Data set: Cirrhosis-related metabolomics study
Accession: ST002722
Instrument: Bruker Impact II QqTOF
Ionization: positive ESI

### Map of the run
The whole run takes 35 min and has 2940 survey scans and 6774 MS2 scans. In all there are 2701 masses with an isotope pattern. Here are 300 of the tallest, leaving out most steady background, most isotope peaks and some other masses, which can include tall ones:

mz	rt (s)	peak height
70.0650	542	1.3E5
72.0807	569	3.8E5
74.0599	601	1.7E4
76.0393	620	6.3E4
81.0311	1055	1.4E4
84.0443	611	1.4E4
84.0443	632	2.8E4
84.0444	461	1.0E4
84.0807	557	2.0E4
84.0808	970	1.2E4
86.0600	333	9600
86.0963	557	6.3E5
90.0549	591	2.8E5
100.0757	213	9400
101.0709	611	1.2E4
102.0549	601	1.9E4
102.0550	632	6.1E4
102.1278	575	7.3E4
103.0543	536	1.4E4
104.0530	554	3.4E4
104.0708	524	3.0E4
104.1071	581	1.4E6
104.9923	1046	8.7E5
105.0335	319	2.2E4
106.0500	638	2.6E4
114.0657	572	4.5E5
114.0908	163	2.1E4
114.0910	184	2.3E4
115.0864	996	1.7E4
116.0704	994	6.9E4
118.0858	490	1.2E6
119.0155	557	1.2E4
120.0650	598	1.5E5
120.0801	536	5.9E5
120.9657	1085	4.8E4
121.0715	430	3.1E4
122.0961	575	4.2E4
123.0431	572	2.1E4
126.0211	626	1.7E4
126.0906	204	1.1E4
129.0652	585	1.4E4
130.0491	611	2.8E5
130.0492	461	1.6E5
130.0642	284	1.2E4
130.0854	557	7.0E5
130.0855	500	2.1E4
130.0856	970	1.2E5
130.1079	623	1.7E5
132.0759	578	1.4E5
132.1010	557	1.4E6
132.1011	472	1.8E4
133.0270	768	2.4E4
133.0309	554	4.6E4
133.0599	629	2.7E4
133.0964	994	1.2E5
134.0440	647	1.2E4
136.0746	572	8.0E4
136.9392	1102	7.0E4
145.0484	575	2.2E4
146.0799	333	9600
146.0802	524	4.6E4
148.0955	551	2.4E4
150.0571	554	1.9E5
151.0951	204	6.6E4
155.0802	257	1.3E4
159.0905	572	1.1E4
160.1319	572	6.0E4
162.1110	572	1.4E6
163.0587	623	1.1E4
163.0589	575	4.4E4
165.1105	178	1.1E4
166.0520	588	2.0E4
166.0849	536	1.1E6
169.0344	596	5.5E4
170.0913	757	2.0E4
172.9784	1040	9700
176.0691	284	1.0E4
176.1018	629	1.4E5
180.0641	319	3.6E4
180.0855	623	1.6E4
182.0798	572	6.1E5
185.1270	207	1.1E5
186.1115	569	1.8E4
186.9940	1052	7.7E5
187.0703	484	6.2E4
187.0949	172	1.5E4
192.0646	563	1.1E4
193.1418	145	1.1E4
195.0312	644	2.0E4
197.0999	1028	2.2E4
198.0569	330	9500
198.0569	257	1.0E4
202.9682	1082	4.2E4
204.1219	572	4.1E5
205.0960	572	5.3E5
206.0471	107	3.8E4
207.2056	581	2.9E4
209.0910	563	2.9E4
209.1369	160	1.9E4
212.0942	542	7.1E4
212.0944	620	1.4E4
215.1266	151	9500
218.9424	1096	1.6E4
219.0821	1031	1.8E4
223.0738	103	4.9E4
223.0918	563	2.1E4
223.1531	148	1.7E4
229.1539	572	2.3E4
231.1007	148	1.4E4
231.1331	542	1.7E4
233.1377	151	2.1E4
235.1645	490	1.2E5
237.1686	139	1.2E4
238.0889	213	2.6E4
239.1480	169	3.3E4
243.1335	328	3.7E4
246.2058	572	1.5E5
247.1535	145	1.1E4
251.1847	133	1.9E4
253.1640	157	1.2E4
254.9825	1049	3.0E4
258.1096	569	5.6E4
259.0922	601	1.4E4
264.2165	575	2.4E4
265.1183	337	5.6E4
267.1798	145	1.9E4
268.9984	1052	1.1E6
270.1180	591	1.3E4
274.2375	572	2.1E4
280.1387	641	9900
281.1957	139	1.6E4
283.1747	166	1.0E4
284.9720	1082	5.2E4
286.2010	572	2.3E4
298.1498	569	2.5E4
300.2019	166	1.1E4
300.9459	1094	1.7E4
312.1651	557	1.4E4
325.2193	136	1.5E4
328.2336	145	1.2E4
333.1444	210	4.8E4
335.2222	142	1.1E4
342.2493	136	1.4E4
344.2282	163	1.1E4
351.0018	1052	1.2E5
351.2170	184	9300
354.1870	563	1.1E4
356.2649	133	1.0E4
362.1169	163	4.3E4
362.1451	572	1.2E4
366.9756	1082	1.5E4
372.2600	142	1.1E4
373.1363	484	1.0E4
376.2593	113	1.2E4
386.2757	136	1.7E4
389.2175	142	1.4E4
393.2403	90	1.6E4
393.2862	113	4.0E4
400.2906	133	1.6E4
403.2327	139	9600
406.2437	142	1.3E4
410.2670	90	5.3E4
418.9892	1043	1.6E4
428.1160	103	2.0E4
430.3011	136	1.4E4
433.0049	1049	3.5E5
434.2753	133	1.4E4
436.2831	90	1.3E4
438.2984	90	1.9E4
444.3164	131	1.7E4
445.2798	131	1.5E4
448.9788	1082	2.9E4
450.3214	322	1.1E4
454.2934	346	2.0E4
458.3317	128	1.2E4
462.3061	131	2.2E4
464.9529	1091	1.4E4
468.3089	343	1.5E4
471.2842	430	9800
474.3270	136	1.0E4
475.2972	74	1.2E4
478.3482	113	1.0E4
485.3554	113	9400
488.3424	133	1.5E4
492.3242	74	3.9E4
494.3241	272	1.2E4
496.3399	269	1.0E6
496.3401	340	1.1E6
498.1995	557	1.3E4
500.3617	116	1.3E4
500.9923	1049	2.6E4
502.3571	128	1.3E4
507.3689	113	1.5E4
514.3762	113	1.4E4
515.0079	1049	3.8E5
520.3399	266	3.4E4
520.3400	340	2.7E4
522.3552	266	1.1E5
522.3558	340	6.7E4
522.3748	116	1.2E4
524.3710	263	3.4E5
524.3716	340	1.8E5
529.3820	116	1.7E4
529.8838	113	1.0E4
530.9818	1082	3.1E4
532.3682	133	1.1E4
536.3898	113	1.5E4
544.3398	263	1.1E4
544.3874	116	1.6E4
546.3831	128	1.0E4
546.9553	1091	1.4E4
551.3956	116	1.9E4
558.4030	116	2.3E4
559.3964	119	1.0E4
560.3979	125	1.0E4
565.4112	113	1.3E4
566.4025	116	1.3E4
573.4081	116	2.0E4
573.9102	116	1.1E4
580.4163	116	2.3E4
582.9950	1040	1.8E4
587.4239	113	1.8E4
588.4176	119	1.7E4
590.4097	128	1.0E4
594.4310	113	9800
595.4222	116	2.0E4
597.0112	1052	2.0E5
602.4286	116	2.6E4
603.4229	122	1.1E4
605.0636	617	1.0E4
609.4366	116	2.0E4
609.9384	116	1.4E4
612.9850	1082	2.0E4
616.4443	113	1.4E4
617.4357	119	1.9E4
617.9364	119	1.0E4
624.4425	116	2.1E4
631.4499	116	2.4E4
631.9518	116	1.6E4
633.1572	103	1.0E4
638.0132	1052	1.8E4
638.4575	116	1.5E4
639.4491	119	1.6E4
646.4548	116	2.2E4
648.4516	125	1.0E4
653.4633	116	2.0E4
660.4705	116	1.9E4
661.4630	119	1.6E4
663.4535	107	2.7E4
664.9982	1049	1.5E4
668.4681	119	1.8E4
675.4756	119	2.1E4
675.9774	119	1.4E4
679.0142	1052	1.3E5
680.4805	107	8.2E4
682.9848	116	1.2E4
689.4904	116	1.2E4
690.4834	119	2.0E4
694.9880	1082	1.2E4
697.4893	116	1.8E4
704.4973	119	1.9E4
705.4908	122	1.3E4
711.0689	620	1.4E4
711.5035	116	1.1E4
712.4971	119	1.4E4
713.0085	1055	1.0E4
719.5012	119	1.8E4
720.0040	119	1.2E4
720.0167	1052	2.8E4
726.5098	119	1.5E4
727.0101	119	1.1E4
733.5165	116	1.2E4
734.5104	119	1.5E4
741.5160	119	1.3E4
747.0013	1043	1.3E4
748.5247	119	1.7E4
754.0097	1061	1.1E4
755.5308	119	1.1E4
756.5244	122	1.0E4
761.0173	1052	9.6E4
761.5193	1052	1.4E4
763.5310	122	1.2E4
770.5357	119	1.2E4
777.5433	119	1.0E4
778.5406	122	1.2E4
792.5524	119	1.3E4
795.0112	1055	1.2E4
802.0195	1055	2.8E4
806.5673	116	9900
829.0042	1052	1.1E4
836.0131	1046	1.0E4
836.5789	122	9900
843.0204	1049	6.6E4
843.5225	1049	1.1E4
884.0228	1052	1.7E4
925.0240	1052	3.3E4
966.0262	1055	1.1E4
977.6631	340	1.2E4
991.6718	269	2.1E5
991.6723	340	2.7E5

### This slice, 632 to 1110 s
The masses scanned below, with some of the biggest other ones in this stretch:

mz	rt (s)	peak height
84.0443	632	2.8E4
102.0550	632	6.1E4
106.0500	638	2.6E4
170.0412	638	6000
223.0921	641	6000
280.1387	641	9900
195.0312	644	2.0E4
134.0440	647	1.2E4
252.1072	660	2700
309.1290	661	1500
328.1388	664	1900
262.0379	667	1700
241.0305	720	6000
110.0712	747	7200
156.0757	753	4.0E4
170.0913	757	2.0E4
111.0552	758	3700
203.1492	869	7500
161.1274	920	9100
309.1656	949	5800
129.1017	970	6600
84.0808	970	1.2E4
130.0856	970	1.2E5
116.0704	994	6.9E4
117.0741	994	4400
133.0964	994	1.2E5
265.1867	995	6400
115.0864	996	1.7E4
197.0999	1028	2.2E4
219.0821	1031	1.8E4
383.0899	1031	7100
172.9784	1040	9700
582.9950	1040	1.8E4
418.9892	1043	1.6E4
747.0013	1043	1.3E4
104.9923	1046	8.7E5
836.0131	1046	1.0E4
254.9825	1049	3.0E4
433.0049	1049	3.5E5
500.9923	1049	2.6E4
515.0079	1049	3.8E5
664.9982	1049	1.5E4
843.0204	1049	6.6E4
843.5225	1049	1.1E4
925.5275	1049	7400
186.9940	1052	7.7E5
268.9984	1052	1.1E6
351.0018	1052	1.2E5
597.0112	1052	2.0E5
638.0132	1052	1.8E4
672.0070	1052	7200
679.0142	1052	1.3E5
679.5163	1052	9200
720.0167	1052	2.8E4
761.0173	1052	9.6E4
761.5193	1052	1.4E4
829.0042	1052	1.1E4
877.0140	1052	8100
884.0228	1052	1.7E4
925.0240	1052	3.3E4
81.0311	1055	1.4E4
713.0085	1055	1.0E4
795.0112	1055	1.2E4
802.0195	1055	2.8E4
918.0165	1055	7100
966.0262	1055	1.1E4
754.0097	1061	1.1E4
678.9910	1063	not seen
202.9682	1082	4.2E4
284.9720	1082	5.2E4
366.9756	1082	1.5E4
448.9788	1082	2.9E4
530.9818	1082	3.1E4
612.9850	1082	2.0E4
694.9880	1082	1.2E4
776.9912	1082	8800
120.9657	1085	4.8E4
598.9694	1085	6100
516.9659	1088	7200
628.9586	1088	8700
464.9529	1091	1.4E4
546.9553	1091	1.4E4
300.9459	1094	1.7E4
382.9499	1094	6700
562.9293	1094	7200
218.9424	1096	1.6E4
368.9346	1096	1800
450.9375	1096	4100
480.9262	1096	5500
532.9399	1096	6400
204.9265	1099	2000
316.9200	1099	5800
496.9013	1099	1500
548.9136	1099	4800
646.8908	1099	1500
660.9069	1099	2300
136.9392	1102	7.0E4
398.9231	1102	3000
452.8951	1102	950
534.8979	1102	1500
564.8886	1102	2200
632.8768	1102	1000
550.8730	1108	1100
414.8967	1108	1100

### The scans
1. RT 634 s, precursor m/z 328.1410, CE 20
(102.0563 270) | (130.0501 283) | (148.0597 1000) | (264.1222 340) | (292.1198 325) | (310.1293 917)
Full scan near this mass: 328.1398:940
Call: C15H22NO7+; most likely C15H21NO7 as [M+H]+. No structure assigned. Class: Carboxylic acids and derivatives.
Peaks: 102.0563 = C4H8NO2+; 130.0501 = C5H8NO3+; 148.0597 = C5H10NO4+; 264.1222 = C14H18NO4+ (CH2O2 + H2O lost); 292.1198 = C15H18NO5+ (2 H2O lost); 310.1293 = C15H20NO6+ (H2O lost)

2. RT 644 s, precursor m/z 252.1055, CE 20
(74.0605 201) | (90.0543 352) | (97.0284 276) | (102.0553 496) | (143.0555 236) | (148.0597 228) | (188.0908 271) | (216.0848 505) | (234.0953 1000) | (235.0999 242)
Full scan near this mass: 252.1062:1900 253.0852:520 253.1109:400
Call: C9H18NO7+; most likely C9H17NO7 as [M+H]+. No structure assigned.
Peaks: 74.0605 = C3H8NO+; 90.0543 = C3H8NO2+; 97.0284 = C5H5O2+; 102.0553 = C4H8NO2+; 148.0597 = C5H10NO4+; 188.0908 = C8H14NO4+ (CH2O2 + H2O lost); 216.0848 = C9H14NO5+ (2 H2O lost); 234.0953 = C9H16NO6+ (H2O lost)

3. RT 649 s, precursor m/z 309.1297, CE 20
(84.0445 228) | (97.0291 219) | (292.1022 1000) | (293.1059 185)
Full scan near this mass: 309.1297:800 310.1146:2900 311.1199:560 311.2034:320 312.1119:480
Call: C11H21N2O8+; most likely C11H20N2O8 as [M+H]+. No structure assigned. Class: Carboxylic acids and derivatives. A better scan would help confirm this.
Peaks: 84.0445 = C4H6NO+; 97.0291 = C5H5O2+; 292.1022 = C11H18NO8+ (NH3 lost)
Ranked candidates for C11H20N2O8 [M+H]+: NC(=O)CCC(NCC(=O)C(O)C(O)C(O)CO)C(=O)O, p=37%; other, p=63%

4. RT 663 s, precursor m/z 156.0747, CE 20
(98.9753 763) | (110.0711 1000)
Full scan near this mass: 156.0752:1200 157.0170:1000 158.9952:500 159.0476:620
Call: [M+H]+ of C6H9N3O2: histidine, NC(Cc1c[nH]cn1)C(=O)O, or an isomer much like it. Class: Carboxylic acids and derivatives.
Peaks: 110.0711 = C5H8N3+ (CH2O2 lost)
Ranked candidates for C6H9N3O2 [M+H]+: histidine, NC(Cc1c[nH]cn1)C(=O)O, p=47%; other, p=53%

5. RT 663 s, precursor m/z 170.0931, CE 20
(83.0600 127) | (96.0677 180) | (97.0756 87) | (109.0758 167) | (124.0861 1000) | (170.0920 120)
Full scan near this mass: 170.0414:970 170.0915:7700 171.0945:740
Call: C7H12N3O2+; most likely C7H11N3O2 as [M+H]+. No structure assigned.
Peaks: 83.0600 = C4H7N2+ (C3H5NO2 lost); 97.0756 = C5H9N2+ (C2H3NO2 lost); 109.0758 = C6H9N2+ (CH3NO2 lost); 124.0861 = C6H10N3+ (CH2O2 lost); 170.0920 = precursor
Ranked candidates for C7H11N3O2 [M+H]+: 1-Methyl-L-histidine, Cn1cnc(CC(N)C(=O)O)c1, p=40%; 3-methylhistidine, Cn1cncc1CC(N)C(=O)O, p=29%; other, p=31%

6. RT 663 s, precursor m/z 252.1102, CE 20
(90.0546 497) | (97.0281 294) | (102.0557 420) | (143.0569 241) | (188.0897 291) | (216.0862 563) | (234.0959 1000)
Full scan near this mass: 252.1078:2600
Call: C9H18NO7+; most likely C9H17NO7 as [M+H]+. No structure assigned. Class: Carboxylic acids and derivatives.
Peaks: 90.0546 = C3H8NO2+; 97.0281 = C5H5O2+; 102.0557 = C4H8NO2+; 188.0897 = C8H14NO4+ (CH2O2 + H2O lost); 216.0862 = C9H14NO5+ (2 H2O lost); 234.0959 = C9H16NO6+ (H2O lost)
Ranked candidates for C9H17NO7 [M+H]+: N-(1-Deoxy-1-fructosyl)alanine, CC(NCC1(O)OC(CO)C(O)C1O)C(=O)O, p=21%; N-(1-deoxy-fructopyranos-1-yl)-alanine betaine, CC(NCC1(O)OCC(O)C(O)C1O)C(=O)O, p=16%; CC(NC(C=O)C(O)C(O)C(O)CO)C(=O)O, p=14%; CC(NCC(=O)C(O)C(O)C(O)CO)C(=O)O, p=4%; other, p=45%

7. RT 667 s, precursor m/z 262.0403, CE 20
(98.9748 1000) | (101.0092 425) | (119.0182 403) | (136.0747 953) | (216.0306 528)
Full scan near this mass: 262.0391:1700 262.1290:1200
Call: [M+H]+ of C9H11NO6S; best candidate, uncertain: tyrosine O-sulfate, NC(Cc1ccc(OS(=O)(=O)O)cc1)C(=O)O. Class: Carboxylic acids and derivatives.
Peaks: 98.9748 = H3O4S+; 136.0747 = C8H10NO+; 216.0306 = C8H10NO4S+ (CH2O2 lost)
Ranked candidates for C9H11NO6S [M+H]+: tyrosine O-sulfate, NC(Cc1ccc(OS(=O)(=O)O)cc1)C(=O)O, p=64%; other, p=36%

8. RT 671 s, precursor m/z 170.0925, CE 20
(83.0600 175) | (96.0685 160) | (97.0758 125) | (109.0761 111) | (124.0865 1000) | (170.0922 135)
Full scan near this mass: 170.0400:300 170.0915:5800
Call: [M+H]+ of C7H11N3O2, probably 1-Methyl-L-histidine, Cn1cnc(CC(N)C(=O)O)c1. Class: Carboxylic acids and derivatives.
Peaks: 83.0600 = C4H7N2+ (*c1cn(C)cn1); 97.0758 = C5H9N2+ (*Cc1cn(C)cn1); 109.0761 = C6H9N2+ (CH3NO2 lost); 124.0865 = C6H10N3+ (CH2O2 lost); 170.0922 = precursor
Ranked candidates for C7H11N3O2 [M+H]+: 1-Methyl-L-histidine, Cn1cnc(CC(N)C(=O)O)c1, p=73%; 3-methylhistidine, Cn1cncc1CC(N)C(=O)O, p=4%; 2-amino-3-(2-methyl-1H-imidazol-5-yl)propanoic acid, Cc1ncc(CC(N)C(=O)O)[nH]1, p=3%; other, p=20%

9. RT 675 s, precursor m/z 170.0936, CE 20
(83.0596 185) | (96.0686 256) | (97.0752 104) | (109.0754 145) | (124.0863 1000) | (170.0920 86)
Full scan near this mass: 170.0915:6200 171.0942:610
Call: C7H12N3O2+; most likely C7H11N3O2 as [M+H]+. No structure assigned. Class: Carboxylic acids and derivatives. A better scan would help confirm this.
Peaks: 83.0596 = C4H7N2+ (C3H5NO2 lost); 97.0752 = C5H9N2+ (C2H3NO2 lost); 109.0754 = C6H9N2+ (CH3NO2 lost); 124.0863 = C6H10N3+ (CH2O2 lost); 170.0920 = precursor
Ranked candidates for C7H11N3O2 [M+H]+: 1-Methyl-L-histidine, Cn1cnc(CC(N)C(=O)O)c1, p=36%; 3-methylhistidine, Cn1cncc1CC(N)C(=O)O, p=26%; other, p=38%

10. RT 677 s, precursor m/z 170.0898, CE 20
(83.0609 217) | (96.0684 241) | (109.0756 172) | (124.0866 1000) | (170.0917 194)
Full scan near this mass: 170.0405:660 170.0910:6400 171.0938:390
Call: [M+H]+ of C7H11N3O2, probably 1-Methyl-L-histidine, Cn1cnc(CC(N)C(=O)O)c1. Class: Carboxylic acids and derivatives.
Peaks: 83.0609 = C4H7N2+ (*c1cn(C)cn1); 109.0756 = C6H9N2+ (CH3NO2 lost); 124.0866 = C6H10N3+ (CH2O2 lost); 170.0917 = precursor
Ranked candidates for C7H11N3O2 [M+H]+: 1-Methyl-L-histidine, Cn1cnc(CC(N)C(=O)O)c1, p=73%; 3-methylhistidine, Cn1cncc1CC(N)C(=O)O, p=4%; 2-amino-3-(2-methyl-1H-imidazol-5-yl)propanoic acid, Cc1ncc(CC(N)C(=O)O)[nH]1, p=3%; other, p=20%

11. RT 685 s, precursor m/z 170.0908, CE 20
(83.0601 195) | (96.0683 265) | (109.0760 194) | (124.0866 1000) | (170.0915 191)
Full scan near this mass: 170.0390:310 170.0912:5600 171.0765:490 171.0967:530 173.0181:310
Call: [M+H]+ of C7H11N3O2, probably 1-Methyl-L-histidine, Cn1cnc(CC(N)C(=O)O)c1. Class: Carboxylic acids and derivatives.
Peaks: 83.0601 = C4H7N2+ (*c1cn(C)cn1); 109.0760 = C6H9N2+ (CH3NO2 lost); 124.0866 = C6H10N3+ (CH2O2 lost); 170.0915 = precursor
Ranked candidates for C7H11N3O2 [M+H]+: 1-Methyl-L-histidine, Cn1cnc(CC(N)C(=O)O)c1, p=73%; 3-methylhistidine, Cn1cncc1CC(N)C(=O)O, p=4%; 2-amino-3-(2-methyl-1H-imidazol-5-yl)propanoic acid, Cc1ncc(CC(N)C(=O)O)[nH]1, p=3%; other, p=20%

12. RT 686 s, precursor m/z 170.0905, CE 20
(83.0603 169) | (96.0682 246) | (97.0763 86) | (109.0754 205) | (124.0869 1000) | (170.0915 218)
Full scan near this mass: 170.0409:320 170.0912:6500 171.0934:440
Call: [M+H]+ of C7H11N3O2, probably 1-Methyl-L-histidine, Cn1cnc(CC(N)C(=O)O)c1. Class: Carboxylic acids and derivatives.
Peaks: 83.0603 = C4H7N2+ (*c1cn(C)cn1); 97.0763 = C5H9N2+ (*Cc1cn(C)cn1); 109.0754 = C6H9N2+ (CH3NO2 lost); 124.0869 = C6H10N3+ (CH2O2 lost); 170.0915 = precursor
Ranked candidates for C7H11N3O2 [M+H]+: 1-Methyl-L-histidine, Cn1cnc(CC(N)C(=O)O)c1, p=73%; 3-methylhistidine, Cn1cncc1CC(N)C(=O)O, p=4%; 2-amino-3-(2-methyl-1H-imidazol-5-yl)propanoic acid, Cc1ncc(CC(N)C(=O)O)[nH]1, p=3%; other, p=20%

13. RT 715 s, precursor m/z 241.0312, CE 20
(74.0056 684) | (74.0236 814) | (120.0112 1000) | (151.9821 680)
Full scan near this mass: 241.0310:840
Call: [M+H]+ of C6H12N2O4S2, probably Cystine, NC(CSSCC(N)C(=O)O)C(=O)O. Class: Carboxylic acids and derivatives.
Peaks: 74.0056 = C2H4NS+; 74.0236 = C2H4NO2+; 120.0112 = C3H6NO2S+; 151.9821 = C3H6NO2S2+ (C3H7NO2 lost)
Ranked candidates for C6H12N2O4S2 [M+H]+: Cystine, NC(CSSCC(N)C(=O)O)C(=O)O, p=88%; other, p=12%

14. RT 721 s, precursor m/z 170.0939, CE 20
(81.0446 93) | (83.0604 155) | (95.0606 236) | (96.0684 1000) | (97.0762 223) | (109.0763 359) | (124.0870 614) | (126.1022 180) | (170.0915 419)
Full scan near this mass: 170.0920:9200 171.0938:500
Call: C7H12N3O2+; most likely C7H11N3O2 as [M+H]+. No structure assigned. Class: Carboxylic acids and derivatives.
Peaks: 81.0446 = C4H5N2+ (C3H7NO2 lost); 83.0604 = C4H7N2+ (C3H5NO2 lost); 95.0606 = C5H7N2+ (C2H5NO2 lost); 97.0762 = C5H9N2+ (C2H3NO2 lost); 109.0763 = C6H9N2+ (CH3NO2 lost); 124.0870 = C6H10N3+ (CH2O2 lost); 126.1022 = C6H12N3+ (CO2 lost); 170.0915 = precursor
Ranked candidates for C7H11N3O2 [M+H]+: 1-Methyl-L-histidine, Cn1cnc(CC(N)C(=O)O)c1, p=30%; 3-methylhistidine, Cn1cncc1CC(N)C(=O)O, p=12%; other, p=58%

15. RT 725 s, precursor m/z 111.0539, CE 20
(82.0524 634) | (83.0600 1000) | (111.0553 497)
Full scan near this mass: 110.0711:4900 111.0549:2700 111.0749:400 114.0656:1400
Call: [M+H]+ of C5H6N2O; best candidate, uncertain: Imidazole-4-acetaldehyde, O=CCc1c[nH]cn1. Class: Azoles. A better scan would help confirm this.
Peaks: 83.0600 = C4H7N2+ (CO lost); 111.0553 = precursor
Ranked candidates for C5H6N2O [M+H]+: Imidazole-4-acetaldehyde, O=CCc1c[nH]cn1, p=69%; other, p=31%

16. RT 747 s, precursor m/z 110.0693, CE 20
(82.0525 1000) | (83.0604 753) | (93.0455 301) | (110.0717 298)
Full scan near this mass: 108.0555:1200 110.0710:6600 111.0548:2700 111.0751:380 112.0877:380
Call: This mass peaks at the same time as that of scan 4, whose fragments include this mass, so it may be a piece formed before the scan. From this scan alone: C5H8N3+; most likely C5H7N3 as [M+H]+. No structure assigned.
Peaks: 83.0604 = C4H7N2+ (HCN lost); 93.0455 = C5H5N2+ (NH3 lost); 110.0717 = precursor

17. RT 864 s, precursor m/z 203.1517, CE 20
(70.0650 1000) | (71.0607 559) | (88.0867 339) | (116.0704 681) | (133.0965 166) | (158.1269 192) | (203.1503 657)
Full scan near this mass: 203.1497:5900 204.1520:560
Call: C8H19N4O2+; most likely C8H18N4O2 as [M+H]+. No structure assigned.
Peaks: 70.0650 = C4H8N+; 71.0607 = C3H7N2+; 88.0867 = C3H10N3+; 116.0704 = C5H10NO2+ (C3H9N3 lost); 133.0965 = C5H13N2O2+ (C3H6N2 lost); 158.1269 = C7H16N3O+ (CH3NO lost); 203.1503 = precursor
Ranked candidates for C8H18N4O2 [M+H]+: Symmetric dimethylarginine, CN=C(NC)NCCCC(N)C(=O)O, p=26%; C[N+](C)=C(N)NCCCC(N)C(=O)[O-], p=6%; other, p=68%

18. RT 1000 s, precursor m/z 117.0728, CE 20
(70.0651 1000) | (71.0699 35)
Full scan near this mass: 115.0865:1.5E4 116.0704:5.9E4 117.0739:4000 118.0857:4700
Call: [M+H]+ of C5H9NO2, probably Proline, O=C(O)C1CCCN1. Class: Carboxylic acids and derivatives. The selected precursor is its M+1 isotope peak.

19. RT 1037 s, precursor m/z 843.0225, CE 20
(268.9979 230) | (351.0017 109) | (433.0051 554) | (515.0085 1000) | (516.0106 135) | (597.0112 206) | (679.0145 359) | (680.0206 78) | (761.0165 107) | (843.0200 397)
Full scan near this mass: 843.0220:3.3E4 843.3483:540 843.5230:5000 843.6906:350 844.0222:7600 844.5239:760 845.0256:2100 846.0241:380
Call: Reads as salt cluster ion (C20H30O20Na11+).

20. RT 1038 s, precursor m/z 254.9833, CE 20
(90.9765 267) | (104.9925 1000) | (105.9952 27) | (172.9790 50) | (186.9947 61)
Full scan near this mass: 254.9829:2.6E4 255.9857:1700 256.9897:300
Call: Reads as salt cluster ion (C5H7O6Na4+).

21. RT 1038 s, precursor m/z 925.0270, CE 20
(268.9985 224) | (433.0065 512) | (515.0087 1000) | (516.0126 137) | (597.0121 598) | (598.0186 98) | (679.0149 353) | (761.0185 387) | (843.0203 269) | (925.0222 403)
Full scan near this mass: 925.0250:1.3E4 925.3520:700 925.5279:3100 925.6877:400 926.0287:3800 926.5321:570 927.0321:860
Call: Reads as salt cluster ion (C22H33O22Na12+). A better scan would help confirm this.

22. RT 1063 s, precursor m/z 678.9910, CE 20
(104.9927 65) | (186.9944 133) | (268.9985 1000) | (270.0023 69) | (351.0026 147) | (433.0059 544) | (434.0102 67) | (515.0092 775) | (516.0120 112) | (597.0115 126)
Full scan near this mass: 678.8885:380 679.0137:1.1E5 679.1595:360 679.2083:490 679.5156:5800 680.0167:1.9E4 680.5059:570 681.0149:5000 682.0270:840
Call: Reads as salt cluster ion (C16H24O16Na9+).

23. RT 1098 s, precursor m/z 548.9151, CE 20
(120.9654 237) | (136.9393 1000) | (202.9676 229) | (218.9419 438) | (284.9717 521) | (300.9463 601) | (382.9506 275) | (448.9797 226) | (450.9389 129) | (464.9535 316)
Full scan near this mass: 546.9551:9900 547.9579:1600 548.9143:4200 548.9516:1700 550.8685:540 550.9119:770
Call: Reads as inorganic or metal-containing ion.

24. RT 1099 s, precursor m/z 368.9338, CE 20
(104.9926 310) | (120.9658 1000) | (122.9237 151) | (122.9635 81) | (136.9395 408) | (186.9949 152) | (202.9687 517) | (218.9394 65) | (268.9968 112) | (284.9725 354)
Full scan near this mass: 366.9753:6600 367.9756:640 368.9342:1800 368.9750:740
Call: Reads as inorganic or metal-containing ion.

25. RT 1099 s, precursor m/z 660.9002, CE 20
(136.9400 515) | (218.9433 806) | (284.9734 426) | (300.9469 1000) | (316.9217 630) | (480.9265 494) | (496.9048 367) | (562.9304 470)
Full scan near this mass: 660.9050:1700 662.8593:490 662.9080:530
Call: Reads as inorganic or metal-containing ion.

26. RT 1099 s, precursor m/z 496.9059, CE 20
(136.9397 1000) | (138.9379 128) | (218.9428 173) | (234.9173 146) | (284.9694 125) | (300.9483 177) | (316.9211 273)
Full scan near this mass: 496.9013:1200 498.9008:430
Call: Reads as inorganic or metal-containing ion.

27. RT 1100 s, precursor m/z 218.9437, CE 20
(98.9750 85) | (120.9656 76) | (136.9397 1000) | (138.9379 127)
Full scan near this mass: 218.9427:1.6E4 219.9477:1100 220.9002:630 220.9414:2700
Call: Reads as salt cluster ion (C2H6O6PNaK+). A better scan would help confirm this.

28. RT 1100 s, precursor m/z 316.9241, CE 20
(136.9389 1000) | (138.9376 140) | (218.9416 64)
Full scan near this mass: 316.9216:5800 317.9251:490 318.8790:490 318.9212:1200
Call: Reads as salt cluster ion (C4H9O8PNaK2+).

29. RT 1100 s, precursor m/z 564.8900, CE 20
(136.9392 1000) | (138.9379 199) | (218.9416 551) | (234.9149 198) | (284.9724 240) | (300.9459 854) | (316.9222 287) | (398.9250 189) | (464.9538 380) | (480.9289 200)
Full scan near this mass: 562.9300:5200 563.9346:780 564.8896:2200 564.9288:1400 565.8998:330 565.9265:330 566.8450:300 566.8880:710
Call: Reads as inorganic or metal-containing ion.

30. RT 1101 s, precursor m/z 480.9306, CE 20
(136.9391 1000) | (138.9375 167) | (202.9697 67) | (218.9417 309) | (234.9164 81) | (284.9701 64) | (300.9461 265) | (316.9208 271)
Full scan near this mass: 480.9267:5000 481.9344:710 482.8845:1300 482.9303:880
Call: Reads as inorganic or metal-containing ion.

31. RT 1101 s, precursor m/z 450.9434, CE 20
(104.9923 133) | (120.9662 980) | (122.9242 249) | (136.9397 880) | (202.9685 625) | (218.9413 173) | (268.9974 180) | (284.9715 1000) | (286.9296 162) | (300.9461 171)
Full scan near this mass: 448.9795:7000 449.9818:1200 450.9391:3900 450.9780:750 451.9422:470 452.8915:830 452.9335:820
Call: Reads as inorganic or metal-containing ion.

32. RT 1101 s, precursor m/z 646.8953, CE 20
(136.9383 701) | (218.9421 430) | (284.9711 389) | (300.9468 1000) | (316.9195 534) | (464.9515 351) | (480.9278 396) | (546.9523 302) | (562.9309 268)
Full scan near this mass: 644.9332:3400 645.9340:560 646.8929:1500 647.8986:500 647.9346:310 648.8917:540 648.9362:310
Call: Reads as inorganic or metal-containing ion.

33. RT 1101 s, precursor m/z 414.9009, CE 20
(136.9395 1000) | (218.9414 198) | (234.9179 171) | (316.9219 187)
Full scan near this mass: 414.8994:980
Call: Reads as inorganic or metal-containing ion.

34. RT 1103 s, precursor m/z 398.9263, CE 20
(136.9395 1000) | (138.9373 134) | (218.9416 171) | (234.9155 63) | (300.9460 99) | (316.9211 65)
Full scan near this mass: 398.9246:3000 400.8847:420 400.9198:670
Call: Reads as inorganic or metal-containing ion.

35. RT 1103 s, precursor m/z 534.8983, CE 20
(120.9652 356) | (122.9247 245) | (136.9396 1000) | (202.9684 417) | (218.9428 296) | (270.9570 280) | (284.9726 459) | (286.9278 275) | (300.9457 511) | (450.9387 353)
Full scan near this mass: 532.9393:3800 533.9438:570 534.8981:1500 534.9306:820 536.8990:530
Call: Reads as inorganic or metal-containing ion.

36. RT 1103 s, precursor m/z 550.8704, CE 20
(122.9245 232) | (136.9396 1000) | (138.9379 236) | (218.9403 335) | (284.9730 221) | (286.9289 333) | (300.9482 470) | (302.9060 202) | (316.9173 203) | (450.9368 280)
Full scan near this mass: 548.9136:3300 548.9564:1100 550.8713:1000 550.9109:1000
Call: Reads as inorganic or metal-containing ion. The spectrum may be mixed.

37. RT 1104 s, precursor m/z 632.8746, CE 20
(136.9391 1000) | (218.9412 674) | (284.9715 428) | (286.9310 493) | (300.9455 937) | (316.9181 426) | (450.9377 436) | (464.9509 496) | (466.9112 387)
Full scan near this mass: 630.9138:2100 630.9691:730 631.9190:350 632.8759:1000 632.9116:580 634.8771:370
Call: Reads as inorganic or metal-containing ion.

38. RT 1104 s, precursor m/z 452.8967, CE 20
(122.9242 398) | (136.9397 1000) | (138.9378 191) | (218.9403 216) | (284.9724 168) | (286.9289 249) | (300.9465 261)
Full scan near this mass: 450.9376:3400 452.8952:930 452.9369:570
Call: Reads as inorganic or metal-containing ion.

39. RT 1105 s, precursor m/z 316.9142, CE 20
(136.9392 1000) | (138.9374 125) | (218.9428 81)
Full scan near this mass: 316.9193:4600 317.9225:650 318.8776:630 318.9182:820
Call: Reads as salt cluster ion (C4H5N2O7Na2K2+).

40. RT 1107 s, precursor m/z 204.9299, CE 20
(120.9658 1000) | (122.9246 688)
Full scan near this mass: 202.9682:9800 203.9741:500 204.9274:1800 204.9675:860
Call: Reads as inorganic or metal-containing ion.

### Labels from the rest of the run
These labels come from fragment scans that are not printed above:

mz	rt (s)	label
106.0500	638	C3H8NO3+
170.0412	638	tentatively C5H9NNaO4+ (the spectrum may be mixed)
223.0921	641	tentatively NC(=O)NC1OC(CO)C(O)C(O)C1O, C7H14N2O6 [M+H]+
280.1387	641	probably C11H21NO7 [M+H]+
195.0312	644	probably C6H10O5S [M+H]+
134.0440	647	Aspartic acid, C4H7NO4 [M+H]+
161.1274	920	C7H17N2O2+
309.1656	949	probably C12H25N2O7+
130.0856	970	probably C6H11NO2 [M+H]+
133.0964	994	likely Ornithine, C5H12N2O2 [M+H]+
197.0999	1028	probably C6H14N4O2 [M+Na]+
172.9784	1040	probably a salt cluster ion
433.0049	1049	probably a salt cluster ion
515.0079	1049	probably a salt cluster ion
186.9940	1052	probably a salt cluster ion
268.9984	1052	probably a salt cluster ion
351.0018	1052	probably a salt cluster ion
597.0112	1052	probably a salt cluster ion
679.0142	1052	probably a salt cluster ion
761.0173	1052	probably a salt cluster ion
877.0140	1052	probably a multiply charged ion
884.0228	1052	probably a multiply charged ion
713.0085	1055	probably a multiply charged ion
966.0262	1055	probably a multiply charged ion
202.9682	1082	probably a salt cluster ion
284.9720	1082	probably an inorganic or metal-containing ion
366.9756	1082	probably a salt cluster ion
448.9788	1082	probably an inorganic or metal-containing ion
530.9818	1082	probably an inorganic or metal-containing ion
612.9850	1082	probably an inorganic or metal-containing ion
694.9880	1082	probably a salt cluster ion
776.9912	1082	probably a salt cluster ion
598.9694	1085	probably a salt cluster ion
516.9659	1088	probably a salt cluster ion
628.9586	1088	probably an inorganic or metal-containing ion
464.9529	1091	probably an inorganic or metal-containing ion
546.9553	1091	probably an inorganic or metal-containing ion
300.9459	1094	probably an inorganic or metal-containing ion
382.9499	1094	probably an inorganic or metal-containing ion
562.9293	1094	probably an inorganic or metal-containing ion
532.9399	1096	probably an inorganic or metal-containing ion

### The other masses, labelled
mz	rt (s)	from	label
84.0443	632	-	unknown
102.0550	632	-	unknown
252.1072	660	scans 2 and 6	probably C9H17NO7 [M+H]+
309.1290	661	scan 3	probably C11H20N2O8 [M+H]+
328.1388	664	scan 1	probably C15H21NO7 [M+H]+
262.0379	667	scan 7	tentatively tyrosine O-sulfate, C9H11NO6S [M+H]+
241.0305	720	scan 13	likely Cystine, C6H12N2O4S2 [M+H]+
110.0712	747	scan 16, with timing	C5H8N3+, probably an in-source fragment of the molecule that gives 156.0757 (histidine or an isomer)
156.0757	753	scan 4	histidine or an isomer, C6H9N3O2 [M+H]+
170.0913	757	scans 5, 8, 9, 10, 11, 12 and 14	likely 1-Methyl-L-histidine, C7H11N3O2 [M+H]+
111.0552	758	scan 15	tentatively Imidazole-4-acetaldehyde, C5H6N2O [M+H]+
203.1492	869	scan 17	probably C8H18N4O2 [M+H]+
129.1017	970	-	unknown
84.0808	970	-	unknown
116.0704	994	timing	probably [M+H-NH3]+ of the molecule that gives 133.0964 (likely Ornithine)
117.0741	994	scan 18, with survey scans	probably an isotope peak of 116.0704
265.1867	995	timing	probably [2M+H]+ of the molecule that gives 133.0964 (likely Ornithine)
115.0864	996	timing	probably [M+H-H2O]+ of the molecule that gives 133.0964 (likely Ornithine)
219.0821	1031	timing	probably [M+2Na-H]+ of the molecule that gives 197.0999 (C6H14N4O2)
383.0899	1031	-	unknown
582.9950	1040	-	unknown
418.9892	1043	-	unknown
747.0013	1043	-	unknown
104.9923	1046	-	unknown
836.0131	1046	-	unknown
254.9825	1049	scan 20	probably a salt cluster ion
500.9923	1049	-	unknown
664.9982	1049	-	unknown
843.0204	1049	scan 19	probably a salt cluster ion
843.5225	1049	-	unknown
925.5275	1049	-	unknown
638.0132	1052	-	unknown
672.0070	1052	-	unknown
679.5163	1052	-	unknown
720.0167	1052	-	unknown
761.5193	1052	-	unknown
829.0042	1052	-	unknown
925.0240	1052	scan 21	probably a salt cluster ion
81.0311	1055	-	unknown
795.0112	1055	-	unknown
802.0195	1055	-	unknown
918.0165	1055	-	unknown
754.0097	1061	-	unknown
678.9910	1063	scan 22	probably a salt cluster ion (not in the survey scan, so doubtful)
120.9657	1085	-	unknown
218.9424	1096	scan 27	probably a salt cluster ion
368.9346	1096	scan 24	probably an inorganic or metal-containing ion
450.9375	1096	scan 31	probably an inorganic or metal-containing ion
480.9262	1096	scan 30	probably an inorganic or metal-containing ion
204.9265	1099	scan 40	probably an inorganic or metal-containing ion
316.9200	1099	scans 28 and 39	probably a salt cluster ion
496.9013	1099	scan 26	probably an inorganic or metal-containing ion
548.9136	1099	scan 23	probably an inorganic or metal-containing ion
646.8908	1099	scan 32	probably an inorganic or metal-containing ion
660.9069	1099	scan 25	probably an inorganic or metal-containing ion
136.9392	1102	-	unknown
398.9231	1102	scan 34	probably an inorganic or metal-containing ion
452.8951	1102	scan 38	probably an inorganic or metal-containing ion
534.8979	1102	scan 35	probably an inorganic or metal-containing ion
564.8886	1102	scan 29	probably an inorganic or metal-containing ion
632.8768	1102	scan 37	probably an inorganic or metal-containing ion
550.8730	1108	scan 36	probably an inorganic or metal-containing ion
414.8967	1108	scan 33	probably an inorganic or metal-containing ion

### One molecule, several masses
- At 753 s, 2 masses probably come from one molecule, histidine or an isomer (C6H9N3O2): 156.0757 [M+H]+ and 110.0712 fragment.
- At 994 s, 4 masses probably come from one molecule, likely Ornithine (C5H12N2O2): 133.0964 [M+H]+, 115.0864 [M+H-H2O]+, 265.1867 [2M+H]+ and 116.0704 [M+H-NH3]+.
- At 1028 s, 2 masses probably come from one molecule, C6H14N4O2: 197.0999 [M+Na]+ and 219.0821 [M+2Na-H]+.